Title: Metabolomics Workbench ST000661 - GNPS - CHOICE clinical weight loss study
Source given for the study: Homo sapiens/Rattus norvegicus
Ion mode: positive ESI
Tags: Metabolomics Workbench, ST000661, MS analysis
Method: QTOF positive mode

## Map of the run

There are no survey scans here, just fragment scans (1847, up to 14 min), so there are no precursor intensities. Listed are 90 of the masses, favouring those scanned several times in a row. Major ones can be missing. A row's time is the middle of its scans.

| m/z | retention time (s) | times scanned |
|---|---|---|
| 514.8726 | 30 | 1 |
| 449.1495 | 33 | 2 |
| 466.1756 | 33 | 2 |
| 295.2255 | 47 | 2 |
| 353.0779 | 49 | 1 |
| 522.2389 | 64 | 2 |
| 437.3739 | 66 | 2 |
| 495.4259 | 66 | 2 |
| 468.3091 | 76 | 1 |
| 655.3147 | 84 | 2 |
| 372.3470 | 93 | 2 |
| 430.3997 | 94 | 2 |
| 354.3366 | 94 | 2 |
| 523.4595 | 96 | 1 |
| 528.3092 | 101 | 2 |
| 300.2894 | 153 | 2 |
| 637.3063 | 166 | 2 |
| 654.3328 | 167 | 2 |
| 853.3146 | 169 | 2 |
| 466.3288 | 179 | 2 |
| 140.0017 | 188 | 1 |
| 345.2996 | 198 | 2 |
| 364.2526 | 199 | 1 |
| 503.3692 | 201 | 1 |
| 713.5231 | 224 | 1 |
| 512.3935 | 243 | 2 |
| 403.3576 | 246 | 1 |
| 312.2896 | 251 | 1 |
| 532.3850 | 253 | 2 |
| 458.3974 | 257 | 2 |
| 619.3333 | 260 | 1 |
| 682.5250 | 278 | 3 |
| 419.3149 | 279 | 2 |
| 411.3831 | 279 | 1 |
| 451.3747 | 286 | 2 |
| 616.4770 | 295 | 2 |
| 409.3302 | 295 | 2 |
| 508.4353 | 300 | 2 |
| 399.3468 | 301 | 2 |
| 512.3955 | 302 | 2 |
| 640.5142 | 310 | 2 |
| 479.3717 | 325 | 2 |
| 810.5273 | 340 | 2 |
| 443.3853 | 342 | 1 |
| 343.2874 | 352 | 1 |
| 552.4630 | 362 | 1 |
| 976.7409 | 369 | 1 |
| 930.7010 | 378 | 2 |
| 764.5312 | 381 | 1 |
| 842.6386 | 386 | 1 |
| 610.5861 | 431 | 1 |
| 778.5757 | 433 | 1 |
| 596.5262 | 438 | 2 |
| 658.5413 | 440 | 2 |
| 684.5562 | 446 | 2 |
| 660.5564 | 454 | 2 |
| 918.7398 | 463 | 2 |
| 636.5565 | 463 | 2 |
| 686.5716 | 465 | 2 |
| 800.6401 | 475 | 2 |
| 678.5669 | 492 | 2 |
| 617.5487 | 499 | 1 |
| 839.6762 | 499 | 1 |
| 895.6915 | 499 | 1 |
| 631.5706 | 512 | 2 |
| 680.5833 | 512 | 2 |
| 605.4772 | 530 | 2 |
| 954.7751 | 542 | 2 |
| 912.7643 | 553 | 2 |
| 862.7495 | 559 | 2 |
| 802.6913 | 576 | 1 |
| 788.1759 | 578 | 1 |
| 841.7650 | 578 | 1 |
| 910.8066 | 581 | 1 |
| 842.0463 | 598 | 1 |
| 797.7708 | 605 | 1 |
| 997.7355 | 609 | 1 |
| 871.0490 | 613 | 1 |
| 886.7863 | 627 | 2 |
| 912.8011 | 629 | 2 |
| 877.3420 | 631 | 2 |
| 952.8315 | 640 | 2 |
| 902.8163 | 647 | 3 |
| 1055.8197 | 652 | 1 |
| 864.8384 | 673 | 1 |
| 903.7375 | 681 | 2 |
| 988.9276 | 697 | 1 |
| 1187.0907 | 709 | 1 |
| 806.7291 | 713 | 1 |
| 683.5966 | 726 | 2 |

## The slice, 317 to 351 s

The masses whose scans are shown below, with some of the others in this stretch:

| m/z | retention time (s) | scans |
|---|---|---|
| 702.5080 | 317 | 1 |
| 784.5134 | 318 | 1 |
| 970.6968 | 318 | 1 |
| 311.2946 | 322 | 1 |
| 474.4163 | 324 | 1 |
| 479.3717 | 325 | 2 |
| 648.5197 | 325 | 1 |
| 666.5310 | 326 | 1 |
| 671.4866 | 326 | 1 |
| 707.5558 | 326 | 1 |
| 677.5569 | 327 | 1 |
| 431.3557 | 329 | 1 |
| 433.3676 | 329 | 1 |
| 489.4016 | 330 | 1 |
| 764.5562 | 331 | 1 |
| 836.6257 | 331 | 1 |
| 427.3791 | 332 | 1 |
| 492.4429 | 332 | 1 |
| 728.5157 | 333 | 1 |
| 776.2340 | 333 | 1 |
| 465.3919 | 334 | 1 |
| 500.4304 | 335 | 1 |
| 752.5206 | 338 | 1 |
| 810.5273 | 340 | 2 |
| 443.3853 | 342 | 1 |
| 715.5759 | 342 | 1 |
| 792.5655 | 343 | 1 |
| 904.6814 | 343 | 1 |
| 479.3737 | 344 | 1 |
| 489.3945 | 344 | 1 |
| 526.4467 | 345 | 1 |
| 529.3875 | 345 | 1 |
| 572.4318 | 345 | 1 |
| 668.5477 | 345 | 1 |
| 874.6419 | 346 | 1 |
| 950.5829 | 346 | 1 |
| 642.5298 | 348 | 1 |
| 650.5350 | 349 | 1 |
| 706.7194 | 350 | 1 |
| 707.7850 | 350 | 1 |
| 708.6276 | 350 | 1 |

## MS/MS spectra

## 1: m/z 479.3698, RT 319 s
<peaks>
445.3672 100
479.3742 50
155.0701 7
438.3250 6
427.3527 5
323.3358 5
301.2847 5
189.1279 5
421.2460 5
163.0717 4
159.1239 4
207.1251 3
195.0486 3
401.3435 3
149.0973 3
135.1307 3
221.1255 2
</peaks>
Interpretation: Ion formula probably C29H51O5+. This scan alone may not settle the call.

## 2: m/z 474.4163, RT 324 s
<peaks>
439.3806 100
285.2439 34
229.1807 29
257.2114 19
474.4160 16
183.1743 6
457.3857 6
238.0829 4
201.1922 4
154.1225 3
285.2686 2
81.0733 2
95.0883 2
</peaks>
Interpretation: Fragments are those of a diacylglycerol. Mass fits DG 24:0, C27H52O5, as [M+NH4]+. Sum composition; the individual chains are not resolved.
Peak assignments: m/z 474.4160 precursor; m/z 439.3806 C27H51O4+ loss of H2O + NH3; m/z 285.2439 C17H33O3+; m/z 257.2114 C15H29O3+; m/z 229.1807 C13H25O3+; m/z 183.1743 C12H23O+

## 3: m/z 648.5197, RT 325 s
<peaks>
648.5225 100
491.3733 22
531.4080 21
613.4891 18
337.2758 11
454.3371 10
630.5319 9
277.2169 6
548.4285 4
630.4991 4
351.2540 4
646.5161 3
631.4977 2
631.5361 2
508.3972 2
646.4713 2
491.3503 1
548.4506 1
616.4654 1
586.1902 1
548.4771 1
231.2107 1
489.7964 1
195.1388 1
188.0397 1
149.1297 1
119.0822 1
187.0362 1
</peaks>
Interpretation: Ion formula probably C39H70NO6+. This ion alone may not settle the call.
Peak assignments: m/z 631.4977 C39H67O6+ loss of NH3; m/z 548.4506 C37H58NO2+; m/z 531.4080 C33H55O5+; m/z 491.3733 C30H51O5+; m/z 351.2540 C21H35O4+; m/z 337.2758 C21H37O3+; m/z 277.2169 C18H29O2+; m/z 231.2107 C17H27+; m/z 195.1388 C12H19O2+

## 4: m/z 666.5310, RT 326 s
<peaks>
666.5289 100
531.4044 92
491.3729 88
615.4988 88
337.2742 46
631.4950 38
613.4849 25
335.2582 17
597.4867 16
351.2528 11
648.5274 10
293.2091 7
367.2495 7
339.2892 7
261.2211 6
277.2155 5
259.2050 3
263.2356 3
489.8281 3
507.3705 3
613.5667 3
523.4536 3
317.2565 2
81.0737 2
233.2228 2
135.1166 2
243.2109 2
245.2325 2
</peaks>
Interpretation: Ion formula probably C39H72NO7+. This scan alone may not settle the call.
Peak assignments: m/z 666.5289 precursor; m/z 631.4950 C39H67O6+ loss of H2O + NH3; m/z 613.4849 C39H65O5+ loss of 2 H2O + NH3; m/z 491.3729 C30H51O5+; m/z 367.2495 C21H35O5+; m/z 351.2528 C21H35O4+; m/z 339.2892 C21H39O3+; m/z 337.2742 C21H37O3+; m/z 335.2582 C21H35O3+; m/z 277.2155 C18H29O2+; m/z 261.2211 C18H29O+

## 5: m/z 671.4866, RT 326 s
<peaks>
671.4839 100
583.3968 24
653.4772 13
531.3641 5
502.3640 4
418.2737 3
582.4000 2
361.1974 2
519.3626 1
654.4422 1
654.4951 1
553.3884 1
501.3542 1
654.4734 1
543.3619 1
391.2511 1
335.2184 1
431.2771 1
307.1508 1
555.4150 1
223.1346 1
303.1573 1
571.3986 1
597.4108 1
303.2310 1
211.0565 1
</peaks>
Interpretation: Ion formula probably C39H68NaO7+.
Peak assignments: m/z 671.4839 precursor; m/z 653.4772 C39H66NaO6+ loss of H2O; m/z 583.3968 C34H56NaO6+ loss of C5H12O; m/z 553.3884 C33H54NaO5+; m/z 531.3641 C30H52NaO6+; m/z 501.3542 C29H50NaO5+; m/z 418.2737 C25H38O5+•; m/z 391.2511 C23H35O5+

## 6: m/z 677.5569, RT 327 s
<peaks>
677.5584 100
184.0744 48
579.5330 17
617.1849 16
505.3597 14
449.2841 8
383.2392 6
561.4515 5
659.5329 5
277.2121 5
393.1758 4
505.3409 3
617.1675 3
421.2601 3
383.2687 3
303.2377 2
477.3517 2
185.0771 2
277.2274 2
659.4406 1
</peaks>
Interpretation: sphingomyelin; SM 32:0;O2; C37H77N2O6P; [M+H]+. Sum composition; the individual chains are not resolved.
Peak assignments: m/z 677.5584 precursor; m/z 383.2687 C17H40N2O5P+; m/z 184.0744 C5H15NO4P+

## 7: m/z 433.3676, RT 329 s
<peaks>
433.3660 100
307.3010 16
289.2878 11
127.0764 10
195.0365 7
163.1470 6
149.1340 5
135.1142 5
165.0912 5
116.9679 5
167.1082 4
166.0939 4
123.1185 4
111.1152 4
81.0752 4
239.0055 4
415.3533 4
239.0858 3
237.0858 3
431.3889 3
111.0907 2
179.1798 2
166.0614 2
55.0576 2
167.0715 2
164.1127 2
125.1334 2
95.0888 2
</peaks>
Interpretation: Ion formula probably C28H49O3+.

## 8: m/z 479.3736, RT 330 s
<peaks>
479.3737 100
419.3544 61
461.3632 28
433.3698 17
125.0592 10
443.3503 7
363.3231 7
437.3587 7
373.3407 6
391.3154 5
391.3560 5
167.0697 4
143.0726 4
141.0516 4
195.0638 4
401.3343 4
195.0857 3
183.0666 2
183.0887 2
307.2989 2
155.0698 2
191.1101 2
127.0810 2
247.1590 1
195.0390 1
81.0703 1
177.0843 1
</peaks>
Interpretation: Appears at about the same time as scan 2, and together they fit one molecule, C27H52O5, as [M+NH4]+ there and [M+Na]+ here. Without that clue: Likely formula C29H50O5 ([M+H]+, ion C29H51O5+).
Peak assignments: m/z 479.3737 precursor; m/z 461.3632 C29H49O4+ loss of H2O; m/z 443.3503 C29H47O3+ loss of 2 H2O; m/z 433.3698 C28H49O3+ loss of CH2O2; m/z 419.3544 C27H47O3+ loss of C2H4O2; m/z 391.3560 C26H47O2+ loss of C3H4O3; m/z 183.0666 C9H11O4+; m/z 167.0697 C9H11O3+; m/z 125.0592 C7H9O2+

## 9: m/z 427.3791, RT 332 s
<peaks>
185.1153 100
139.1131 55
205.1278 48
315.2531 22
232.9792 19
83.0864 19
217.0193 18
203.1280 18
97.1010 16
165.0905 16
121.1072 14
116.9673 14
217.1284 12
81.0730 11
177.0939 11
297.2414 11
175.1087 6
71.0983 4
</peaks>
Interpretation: Ion formula probably C26H51O4+.

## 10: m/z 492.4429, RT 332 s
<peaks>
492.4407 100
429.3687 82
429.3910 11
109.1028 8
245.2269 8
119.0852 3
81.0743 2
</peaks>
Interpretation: Ion formula probably C31H58NO3+. This scan alone may not settle the call.

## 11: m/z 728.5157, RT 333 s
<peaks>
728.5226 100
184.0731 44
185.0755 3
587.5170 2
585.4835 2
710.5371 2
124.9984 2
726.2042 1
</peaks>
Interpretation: Likely formula C40H74NO8P ([M+H]+, ion C40H75NO8P+).
Peak assignments: m/z 728.5226 precursor; m/z 587.5170 C35H72O4P+; m/z 184.0731 C5H15NO4P+

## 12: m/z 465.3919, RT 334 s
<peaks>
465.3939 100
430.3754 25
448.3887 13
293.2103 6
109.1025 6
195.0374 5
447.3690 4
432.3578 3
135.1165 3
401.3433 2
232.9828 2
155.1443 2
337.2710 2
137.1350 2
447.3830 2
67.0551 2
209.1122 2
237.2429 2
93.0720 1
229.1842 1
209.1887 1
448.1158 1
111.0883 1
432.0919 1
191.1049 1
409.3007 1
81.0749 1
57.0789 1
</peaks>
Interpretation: Fragments with one fitting formula: 155.1443 C10H19O+, 135.1165 C10H15+, 109.1025 C8H13+, 67.0551 C5H7+. No formula scored well. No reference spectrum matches.

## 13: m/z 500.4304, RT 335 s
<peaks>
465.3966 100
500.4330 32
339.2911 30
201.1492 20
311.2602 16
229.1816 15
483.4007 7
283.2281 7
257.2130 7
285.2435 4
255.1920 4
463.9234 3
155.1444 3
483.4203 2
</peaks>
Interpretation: Fragments are those of a diacylglycerol. Mass fits DG 26:1, C29H54O5, as [M+NH4]+. Sum composition; the individual chains are not resolved.
Peak assignments: m/z 500.4330 precursor; m/z 465.3966 C29H53O4+ loss of H2O + NH3; m/z 339.2911 C21H39O3+; m/z 311.2602 C19H35O3+; m/z 285.2435 C17H33O3+; m/z 283.2281 C17H31O3+; m/z 257.2130 C15H29O3+; m/z 229.1816 C13H25O3+; m/z 201.1492 C11H21O3+

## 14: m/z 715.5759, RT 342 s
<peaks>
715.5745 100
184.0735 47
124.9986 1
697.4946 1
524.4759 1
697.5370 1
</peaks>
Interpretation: Lipid: SM 35:2;O2 (C40H79N2O6P, [M+H]+). Sum composition; the individual chains are not resolved.
Peak assignments: m/z 715.5745 precursor; m/z 184.0735 C5H15NO4P+

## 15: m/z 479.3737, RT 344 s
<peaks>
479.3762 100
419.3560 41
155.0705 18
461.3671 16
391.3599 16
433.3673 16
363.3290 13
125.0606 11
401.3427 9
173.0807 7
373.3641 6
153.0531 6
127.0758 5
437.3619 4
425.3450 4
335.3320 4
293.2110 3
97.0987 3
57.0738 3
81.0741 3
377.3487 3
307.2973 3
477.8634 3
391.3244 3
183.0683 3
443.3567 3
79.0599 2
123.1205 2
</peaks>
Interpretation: Likely formula C29H50O5 ([M+H]+, ion C29H51O5+).
Peak assignments: m/z 479.3762 precursor; m/z 437.3619 C27H49O4+ loss of C2H2O; m/z 433.3673 C28H49O3+ loss of CH2O2; m/z 425.3450 C29H45O2+ loss of 3 H2O; m/z 419.3560 C27H47O3+ loss of C2H4O2; m/z 401.3427 C27H45O2+ loss of C2H6O3; m/z 391.3599 C26H47O2+ loss of C3H4O3; m/z 391.3244 C25H43O3+ loss of C4H8O2; m/z 363.3290 C24H43O2+; m/z 335.3320 C23H43O+; m/z 293.2110 C18H29O3+; m/z 173.0807 C8H13O4+; m/z 155.0705 C8H11O3+; m/z 127.0758 C7H11O2+; m/z 125.0606 C7H9O2+

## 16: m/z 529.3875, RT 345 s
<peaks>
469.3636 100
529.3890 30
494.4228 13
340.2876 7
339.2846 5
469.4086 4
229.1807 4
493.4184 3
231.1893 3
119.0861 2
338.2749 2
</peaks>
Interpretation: Ion formula probably C31H54NaO5+.
Peak assignments: m/z 529.3890 precursor; m/z 469.3636 C29H50NaO3+ loss of C2H4O2

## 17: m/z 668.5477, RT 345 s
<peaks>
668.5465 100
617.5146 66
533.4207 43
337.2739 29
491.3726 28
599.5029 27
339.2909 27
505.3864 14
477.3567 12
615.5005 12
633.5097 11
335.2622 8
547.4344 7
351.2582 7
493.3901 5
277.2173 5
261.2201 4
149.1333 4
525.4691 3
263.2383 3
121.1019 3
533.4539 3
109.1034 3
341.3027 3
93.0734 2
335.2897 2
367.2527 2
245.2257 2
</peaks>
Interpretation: Ion formula probably C39H74NO7+. This scan alone may not settle the call.

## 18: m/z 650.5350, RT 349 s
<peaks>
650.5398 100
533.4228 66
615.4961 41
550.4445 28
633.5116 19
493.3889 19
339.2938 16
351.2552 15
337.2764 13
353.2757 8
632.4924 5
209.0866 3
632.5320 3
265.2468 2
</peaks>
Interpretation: Ion formula probably C39H72NO6+. This ion alone may not settle the call.
Peak assignments: m/z 650.5398 precursor; m/z 633.5116 C39H69O6+ loss of NH3; m/z 615.4961 C39H67O5+ loss of H2O + NH3; m/z 550.4445 C33H60NO5+; m/z 533.4228 C33H57O5+; m/z 493.3889 C30H53O5+; m/z 351.2552 C21H35O4+; m/z 339.2938 C24H37N+•; m/z 337.2764 C21H37O3+

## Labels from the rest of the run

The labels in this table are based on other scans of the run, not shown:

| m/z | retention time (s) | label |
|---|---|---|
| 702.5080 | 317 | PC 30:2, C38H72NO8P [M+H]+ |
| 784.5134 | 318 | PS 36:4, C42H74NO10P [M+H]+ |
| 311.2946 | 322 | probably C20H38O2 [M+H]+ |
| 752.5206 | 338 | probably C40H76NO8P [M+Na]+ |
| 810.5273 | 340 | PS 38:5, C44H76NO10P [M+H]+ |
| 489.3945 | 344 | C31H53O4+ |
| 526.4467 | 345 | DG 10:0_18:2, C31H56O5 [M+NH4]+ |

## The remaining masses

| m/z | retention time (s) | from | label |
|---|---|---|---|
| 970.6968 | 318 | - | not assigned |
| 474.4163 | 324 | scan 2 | DG 24:0, C27H52O5 [M+NH4]+ |
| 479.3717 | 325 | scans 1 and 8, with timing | probably C29H50O5 [M+H]+, though it may just be [M+Na]+ of the molecule that gives 474.4163 (DG 24:0) |
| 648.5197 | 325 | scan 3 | tentatively C39H70NO6+ |
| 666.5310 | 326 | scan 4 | tentatively C39H72NO7+ |
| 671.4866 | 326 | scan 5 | tentatively C39H68NaO7+ |
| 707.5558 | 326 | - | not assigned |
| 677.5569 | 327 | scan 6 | SM 32:0;O2, C37H77N2O6P [M+H]+ |
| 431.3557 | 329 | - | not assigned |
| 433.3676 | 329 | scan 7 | tentatively C28H49O3+ |
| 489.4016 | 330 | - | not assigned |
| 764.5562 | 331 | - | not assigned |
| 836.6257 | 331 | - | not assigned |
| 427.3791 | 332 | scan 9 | tentatively C26H51O4+ |
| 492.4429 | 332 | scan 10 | tentatively C31H58NO3+ |
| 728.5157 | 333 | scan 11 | probably C40H74NO8P [M+H]+ |
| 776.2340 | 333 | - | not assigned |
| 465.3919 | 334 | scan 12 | not assigned |
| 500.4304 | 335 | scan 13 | DG 26:1, C29H54O5 [M+NH4]+ |
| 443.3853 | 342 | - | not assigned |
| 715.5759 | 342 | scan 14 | SM 35:2;O2, C40H79N2O6P [M+H]+ |
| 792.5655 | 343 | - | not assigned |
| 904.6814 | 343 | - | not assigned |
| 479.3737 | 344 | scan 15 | probably C29H50O5 [M+H]+ |
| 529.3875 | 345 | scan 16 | tentatively C31H54NaO5+ |
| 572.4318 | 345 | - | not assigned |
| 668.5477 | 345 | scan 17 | tentatively C39H74NO7+ |
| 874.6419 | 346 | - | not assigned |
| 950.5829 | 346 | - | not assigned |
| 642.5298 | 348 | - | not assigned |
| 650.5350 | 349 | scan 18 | tentatively C39H72NO6+ |
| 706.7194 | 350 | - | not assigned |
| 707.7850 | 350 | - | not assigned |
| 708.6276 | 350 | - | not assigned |